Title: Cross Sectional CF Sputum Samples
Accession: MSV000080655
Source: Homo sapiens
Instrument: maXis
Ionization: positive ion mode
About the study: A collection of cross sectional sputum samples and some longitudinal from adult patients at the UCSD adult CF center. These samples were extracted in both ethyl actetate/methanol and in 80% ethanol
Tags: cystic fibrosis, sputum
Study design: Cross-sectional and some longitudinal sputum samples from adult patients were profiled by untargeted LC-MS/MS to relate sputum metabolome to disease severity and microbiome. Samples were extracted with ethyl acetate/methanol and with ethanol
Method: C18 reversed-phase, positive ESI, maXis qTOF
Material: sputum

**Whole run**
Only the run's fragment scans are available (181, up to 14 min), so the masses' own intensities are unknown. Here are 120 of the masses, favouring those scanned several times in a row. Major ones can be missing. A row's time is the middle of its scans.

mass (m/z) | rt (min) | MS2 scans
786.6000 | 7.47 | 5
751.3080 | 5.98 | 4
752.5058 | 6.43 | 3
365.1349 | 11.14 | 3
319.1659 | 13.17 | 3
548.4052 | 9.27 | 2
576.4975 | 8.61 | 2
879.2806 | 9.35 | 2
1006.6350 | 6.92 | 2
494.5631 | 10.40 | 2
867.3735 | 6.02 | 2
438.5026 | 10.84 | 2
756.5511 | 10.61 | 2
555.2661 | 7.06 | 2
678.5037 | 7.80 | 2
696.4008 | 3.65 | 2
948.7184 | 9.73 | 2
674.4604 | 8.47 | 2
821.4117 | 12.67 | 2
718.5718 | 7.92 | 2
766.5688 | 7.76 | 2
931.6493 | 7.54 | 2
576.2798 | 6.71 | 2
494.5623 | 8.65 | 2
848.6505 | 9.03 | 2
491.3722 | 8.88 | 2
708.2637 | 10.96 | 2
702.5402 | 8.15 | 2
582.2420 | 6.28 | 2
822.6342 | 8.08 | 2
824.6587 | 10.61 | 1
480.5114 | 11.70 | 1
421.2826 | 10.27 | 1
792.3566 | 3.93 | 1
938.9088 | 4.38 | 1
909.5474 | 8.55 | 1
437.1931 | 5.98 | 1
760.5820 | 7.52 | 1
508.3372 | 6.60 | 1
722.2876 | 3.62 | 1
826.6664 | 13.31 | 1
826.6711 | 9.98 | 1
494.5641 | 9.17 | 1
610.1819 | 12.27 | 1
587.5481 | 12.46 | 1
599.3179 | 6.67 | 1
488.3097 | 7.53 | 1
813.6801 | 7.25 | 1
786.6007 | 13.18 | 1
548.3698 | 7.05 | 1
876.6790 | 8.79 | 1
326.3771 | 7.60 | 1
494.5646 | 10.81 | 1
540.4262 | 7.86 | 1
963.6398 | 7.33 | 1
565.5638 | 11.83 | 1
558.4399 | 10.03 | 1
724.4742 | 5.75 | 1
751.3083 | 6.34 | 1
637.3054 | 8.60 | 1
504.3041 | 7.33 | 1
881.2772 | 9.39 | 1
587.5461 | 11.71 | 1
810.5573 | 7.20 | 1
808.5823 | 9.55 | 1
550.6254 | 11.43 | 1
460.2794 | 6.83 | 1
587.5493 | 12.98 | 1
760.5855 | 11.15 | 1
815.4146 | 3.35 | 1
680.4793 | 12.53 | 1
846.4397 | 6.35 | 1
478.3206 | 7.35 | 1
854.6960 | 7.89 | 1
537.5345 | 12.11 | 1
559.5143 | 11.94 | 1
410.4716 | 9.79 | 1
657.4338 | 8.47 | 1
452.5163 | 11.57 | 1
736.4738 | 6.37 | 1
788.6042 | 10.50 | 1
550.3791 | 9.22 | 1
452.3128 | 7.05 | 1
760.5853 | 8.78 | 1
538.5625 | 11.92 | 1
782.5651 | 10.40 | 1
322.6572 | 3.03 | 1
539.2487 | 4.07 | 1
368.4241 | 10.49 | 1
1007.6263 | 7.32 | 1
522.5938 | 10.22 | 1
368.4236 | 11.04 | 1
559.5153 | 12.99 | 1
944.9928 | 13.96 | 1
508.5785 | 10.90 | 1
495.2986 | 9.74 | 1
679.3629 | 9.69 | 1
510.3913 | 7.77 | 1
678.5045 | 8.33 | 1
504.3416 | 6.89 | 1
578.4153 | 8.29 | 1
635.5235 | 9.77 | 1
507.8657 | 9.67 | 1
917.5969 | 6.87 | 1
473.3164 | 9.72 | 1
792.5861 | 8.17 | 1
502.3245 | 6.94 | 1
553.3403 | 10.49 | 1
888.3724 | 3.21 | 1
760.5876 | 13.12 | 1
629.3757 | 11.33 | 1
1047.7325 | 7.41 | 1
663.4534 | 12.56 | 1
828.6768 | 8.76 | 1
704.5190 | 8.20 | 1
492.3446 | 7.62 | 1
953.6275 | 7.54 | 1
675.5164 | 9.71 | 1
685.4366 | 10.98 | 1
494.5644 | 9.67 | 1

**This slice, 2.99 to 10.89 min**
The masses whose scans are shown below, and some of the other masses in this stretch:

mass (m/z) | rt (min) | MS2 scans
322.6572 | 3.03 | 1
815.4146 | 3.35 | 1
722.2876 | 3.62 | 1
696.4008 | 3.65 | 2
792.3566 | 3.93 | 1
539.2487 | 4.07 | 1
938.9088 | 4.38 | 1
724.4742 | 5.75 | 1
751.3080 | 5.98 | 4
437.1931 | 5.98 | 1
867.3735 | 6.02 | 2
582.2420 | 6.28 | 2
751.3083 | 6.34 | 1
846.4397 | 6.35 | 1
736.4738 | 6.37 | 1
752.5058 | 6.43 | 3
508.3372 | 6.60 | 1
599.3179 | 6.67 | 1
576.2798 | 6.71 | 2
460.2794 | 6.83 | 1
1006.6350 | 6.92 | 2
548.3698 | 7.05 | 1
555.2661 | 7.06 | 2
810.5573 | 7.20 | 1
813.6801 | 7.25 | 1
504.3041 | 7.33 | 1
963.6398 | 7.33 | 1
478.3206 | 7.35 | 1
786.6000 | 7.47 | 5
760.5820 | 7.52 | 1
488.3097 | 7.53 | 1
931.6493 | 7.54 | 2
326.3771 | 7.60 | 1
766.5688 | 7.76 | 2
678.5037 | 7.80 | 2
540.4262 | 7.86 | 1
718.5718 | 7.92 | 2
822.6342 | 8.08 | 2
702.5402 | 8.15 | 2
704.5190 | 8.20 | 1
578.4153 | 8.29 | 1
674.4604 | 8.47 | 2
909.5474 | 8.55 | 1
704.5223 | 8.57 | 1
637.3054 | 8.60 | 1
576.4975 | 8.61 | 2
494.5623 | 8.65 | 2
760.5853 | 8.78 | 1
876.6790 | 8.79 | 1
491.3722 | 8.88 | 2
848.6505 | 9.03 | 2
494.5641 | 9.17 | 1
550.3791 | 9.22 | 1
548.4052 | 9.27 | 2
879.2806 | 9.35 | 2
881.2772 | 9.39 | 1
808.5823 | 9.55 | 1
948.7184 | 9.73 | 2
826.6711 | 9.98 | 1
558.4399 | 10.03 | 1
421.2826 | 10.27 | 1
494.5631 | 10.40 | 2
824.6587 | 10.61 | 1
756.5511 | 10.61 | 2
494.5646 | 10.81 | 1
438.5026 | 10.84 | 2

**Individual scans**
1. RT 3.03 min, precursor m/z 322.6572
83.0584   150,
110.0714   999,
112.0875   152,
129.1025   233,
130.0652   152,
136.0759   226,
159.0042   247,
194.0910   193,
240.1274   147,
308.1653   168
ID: Unknown.

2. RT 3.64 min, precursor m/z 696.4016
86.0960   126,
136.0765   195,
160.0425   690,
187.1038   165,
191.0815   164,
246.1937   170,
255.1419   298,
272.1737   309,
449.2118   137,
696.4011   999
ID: Fragments with one fitting formula: 136.0765 C8H10NO+, 86.0960 C5H12N+.

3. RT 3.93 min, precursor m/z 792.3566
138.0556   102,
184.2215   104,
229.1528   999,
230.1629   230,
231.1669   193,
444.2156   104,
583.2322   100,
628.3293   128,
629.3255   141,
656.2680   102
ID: Fragments with one fitting formula: 138.0556 C7H8NO2+.

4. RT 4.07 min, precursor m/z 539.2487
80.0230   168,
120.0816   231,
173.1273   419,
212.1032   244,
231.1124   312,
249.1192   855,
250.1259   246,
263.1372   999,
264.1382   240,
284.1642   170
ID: Fragments with one fitting formula: 120.0816 C8H10N+.

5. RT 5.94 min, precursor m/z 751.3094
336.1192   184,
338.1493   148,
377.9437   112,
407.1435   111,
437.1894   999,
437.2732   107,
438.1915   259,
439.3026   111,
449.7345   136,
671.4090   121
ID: Unassigned.

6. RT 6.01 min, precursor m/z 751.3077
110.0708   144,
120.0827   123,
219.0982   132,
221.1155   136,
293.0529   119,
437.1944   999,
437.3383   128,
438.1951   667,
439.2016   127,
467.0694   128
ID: Fragments with one fitting formula: 110.0708 C5H8N3+.

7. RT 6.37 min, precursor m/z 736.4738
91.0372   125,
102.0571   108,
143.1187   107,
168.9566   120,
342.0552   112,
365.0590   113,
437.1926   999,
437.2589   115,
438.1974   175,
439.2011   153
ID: Fragments with one fitting formula: 143.1187 C7H15N2O+.

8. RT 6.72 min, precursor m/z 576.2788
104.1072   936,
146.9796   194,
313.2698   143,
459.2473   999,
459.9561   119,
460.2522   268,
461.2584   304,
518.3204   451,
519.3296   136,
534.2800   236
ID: Fragments with one fitting formula: 104.1072 C5H14NO+.

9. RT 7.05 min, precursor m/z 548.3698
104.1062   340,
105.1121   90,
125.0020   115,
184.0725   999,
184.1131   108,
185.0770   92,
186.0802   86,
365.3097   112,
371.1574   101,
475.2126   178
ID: Fragment formulas: 184.1131 C13H14N+, 184.0725 C5H15NO4P+, 104.1062 C5H14NO+. [M+H]+ of LPC 20:2, C28H54NO7P (rule-based lipid annotation).

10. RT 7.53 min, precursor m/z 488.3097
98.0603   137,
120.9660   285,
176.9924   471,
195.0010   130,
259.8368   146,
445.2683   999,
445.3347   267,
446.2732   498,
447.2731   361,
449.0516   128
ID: Tentatively the lipid LPE O-18:1 (C23H48NO6P, [M+Na]+).

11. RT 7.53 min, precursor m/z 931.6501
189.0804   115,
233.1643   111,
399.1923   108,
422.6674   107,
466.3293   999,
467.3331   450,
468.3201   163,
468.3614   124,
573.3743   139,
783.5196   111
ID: Appears at about the same time as scan 10, and together they fit one molecule, C23H48NO6P, as [M+Na]+ there and [2M+H]+ here. The ion is then C46H97N2O12P2+.

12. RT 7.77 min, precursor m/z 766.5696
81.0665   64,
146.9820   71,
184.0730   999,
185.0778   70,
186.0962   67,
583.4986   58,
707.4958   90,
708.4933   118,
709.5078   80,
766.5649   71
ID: Fragment formulas: 708.4933 C40H71NO7P+, 707.4958 C41H72O7P+, 184.0730 C5H15NO4P+. Ion formula probably C44H81NO7P+. Class: Glycerophospholipids.

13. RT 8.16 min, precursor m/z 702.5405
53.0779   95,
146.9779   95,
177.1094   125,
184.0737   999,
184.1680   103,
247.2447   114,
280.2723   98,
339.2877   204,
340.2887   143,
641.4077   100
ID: Fragments: 339.2877 C21H39O3+, 184.0737 C5H15NO4P+. Ion formula probably C39H77NO7P+.

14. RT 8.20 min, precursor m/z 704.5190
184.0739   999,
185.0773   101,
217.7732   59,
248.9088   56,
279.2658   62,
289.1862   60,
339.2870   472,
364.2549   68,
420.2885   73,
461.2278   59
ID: Lipid: PC 30:1 (C38H74NO8P, [M+H]+). Sum composition; the individual chains are not resolved.

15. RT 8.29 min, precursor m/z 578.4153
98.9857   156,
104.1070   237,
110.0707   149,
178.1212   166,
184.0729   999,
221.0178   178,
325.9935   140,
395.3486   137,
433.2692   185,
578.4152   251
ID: Assigned product ions: 184.0729 C5H15NO4P+, 104.1070 C5H14NO+. Lipid: LPC 22:1 (C30H60NO7P, [M+H]+).

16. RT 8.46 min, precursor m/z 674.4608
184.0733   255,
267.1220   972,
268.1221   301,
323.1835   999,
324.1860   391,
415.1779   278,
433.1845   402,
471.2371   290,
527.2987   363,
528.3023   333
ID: Ion formula probably C39H64NO8+. This ion alone may not settle the call.

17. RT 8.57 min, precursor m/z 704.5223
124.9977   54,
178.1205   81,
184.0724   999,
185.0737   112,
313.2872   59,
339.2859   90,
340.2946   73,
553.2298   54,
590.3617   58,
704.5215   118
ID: Assigned ions: 313.2872 C23H37+, 184.0724 C5H15NO4P+. [M+H]+ of PC 30:1, C38H74NO8P (rule-based lipid annotation).

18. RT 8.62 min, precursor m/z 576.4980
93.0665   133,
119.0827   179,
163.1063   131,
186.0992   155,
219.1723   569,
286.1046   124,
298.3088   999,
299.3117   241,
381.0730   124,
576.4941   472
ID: Ion formula probably C36H66NO4+.

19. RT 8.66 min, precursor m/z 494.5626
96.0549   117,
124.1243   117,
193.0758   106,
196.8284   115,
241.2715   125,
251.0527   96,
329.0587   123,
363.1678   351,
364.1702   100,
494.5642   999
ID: Ion formula probably C34H72N+. This scan alone may not settle the call.

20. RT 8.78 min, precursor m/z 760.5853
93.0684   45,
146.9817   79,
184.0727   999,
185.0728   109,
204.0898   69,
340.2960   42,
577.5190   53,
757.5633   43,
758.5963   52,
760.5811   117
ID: C42H83NO8P+; most likely C42H82NO8P as [M+H]+. No structure assigned. Class: Glycerophospholipids.

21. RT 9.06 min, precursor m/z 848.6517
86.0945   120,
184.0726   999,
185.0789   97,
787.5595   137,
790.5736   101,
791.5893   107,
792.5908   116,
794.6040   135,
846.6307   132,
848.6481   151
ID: Neutral losses: C4H8 to 792.5908. Assigned ions: 794.6040 C46H85NO7P+, 792.5908 C46H83NO7P+, 184.0726 C5H15NO4P+. Probably PC O-42:6, C50H90NO7P, as [M+H]+.

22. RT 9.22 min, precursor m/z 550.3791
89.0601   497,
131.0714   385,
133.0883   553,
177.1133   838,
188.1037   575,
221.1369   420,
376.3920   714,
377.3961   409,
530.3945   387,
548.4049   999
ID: Fragments with one fitting formula: 89.0601 C4H9O2+.

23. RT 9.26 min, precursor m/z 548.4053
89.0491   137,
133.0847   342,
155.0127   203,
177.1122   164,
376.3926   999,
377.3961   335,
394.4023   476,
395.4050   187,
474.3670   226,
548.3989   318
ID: Ion formula probably C29H59NO6P+. This scan alone may not settle the call.

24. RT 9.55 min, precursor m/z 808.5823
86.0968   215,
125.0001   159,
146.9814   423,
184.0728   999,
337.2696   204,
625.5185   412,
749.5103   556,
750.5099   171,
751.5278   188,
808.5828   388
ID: Neutral losses: C3H9N to 749.5103. Assigned ions: 751.5278 C43H76O8P+, 749.5103 C43H74O8P+, 184.0728 C5H15NO4P+, 86.0968 C5H12N+. C46H83NO8P+; most likely C46H82NO8P as [M+H]+. No structure assigned. Class: Glycerophospholipids.

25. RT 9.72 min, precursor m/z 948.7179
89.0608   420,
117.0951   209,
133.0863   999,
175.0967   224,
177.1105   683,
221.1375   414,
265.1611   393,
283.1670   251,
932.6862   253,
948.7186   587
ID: Fragments with one fitting formula: 133.0863 C6H13O3+, 89.0608 C4H9O2+.

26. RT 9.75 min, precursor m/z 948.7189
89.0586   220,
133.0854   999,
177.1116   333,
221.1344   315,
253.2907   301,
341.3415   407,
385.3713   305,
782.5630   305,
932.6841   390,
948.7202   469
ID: Fragments with one fitting formula: 89.0586 C4H9O2+.

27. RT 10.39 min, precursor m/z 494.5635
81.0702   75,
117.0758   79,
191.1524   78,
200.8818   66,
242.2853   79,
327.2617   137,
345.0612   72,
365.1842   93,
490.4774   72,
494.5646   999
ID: Ion formula probably C34H72N+. This scan alone may not settle the call.

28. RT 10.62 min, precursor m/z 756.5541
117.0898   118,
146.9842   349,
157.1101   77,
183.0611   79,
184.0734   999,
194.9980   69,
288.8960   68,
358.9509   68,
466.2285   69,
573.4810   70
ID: C42H79NO8P+; most likely C42H78NO8P as [M+H]+. No structure assigned. Class: Glycerophospholipids.

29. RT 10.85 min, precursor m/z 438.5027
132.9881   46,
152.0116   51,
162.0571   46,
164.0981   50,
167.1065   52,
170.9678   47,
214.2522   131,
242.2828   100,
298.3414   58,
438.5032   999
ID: Fragments: 242.2828 C16H36N+, 214.2522 C14H32N+. Ion formula probably C30H64N+.

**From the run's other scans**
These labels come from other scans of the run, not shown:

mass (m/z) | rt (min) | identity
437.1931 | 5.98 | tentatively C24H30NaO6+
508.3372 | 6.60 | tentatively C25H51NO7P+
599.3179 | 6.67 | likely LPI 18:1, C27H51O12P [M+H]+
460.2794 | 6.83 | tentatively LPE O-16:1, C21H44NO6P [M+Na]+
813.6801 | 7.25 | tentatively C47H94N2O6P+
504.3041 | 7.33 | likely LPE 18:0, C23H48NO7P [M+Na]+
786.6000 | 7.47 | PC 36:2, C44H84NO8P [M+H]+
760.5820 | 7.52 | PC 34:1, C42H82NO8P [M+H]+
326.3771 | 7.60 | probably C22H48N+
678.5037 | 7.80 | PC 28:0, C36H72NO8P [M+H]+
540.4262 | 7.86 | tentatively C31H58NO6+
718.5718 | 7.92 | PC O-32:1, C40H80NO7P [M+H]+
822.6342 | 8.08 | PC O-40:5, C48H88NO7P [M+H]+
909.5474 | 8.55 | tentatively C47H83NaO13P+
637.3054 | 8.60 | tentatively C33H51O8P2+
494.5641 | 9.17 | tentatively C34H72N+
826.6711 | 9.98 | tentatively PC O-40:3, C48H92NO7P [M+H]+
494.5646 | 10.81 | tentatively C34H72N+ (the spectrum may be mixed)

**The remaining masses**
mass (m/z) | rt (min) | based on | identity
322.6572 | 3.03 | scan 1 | unknown
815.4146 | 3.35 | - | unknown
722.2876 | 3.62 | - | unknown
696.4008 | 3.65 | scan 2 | unknown
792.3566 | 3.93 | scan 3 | unknown
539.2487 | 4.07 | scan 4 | unknown
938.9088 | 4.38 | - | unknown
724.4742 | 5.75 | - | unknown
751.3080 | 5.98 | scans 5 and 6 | unknown
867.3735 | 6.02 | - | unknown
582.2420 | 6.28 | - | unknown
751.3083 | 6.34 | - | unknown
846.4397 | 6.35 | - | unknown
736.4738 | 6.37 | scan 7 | unknown
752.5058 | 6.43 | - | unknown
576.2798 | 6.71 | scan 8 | unknown
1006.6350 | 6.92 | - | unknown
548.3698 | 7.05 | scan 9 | LPC 20:2, C28H54NO7P [M+H]+
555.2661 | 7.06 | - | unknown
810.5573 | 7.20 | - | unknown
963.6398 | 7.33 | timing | probably [2M+H]+ of the molecule that gives 504.3041 (likely LPE 18:0)
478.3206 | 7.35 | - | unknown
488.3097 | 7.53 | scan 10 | tentatively LPE O-18:1, C23H48NO6P [M+Na]+
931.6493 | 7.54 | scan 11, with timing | probably [2M+H]+ of the molecule that gives 488.3097 (tentatively LPE O-18:1)
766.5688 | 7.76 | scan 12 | tentatively C44H81NO7P+
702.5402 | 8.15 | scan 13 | tentatively C39H77NO7P+
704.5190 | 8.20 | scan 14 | PC 30:1, C38H74NO8P [M+H]+
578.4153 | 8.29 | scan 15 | LPC 22:1, C30H60NO7P [M+H]+
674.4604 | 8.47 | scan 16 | tentatively C39H64NO8+
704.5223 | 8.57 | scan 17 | PC 30:1, C38H74NO8P [M+H]+
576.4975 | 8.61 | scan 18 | tentatively C36H66NO4+
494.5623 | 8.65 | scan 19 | tentatively C34H72N+
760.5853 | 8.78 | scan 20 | probably C42H82NO8P [M+H]+
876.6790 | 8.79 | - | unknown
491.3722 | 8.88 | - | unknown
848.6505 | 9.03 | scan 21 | likely PC O-42:6, C50H90NO7P [M+H]+
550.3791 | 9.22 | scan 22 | unknown
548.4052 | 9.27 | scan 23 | tentatively C29H59NO6P+
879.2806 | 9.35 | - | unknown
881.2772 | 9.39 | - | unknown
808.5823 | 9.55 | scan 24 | probably C46H82NO8P [M+H]+
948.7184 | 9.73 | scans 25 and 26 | unknown
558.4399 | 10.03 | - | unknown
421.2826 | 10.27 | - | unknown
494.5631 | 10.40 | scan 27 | tentatively C34H72N+
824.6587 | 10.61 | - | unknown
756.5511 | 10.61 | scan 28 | probably C42H78NO8P [M+H]+
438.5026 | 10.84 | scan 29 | tentatively C30H64N+

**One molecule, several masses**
- At 7.33 min, 2 masses probably come from one molecule, likely LPE 18:0 (C23H48NO7P): 504.3041 [M+Na]+ and 963.6398 [2M+H]+.
- At 7.53 min, 2 masses probably come from one molecule, tentatively LPE O-18:1 (C23H48NO6P): 488.3097 [M+Na]+ and 931.6493 [2M+H]+.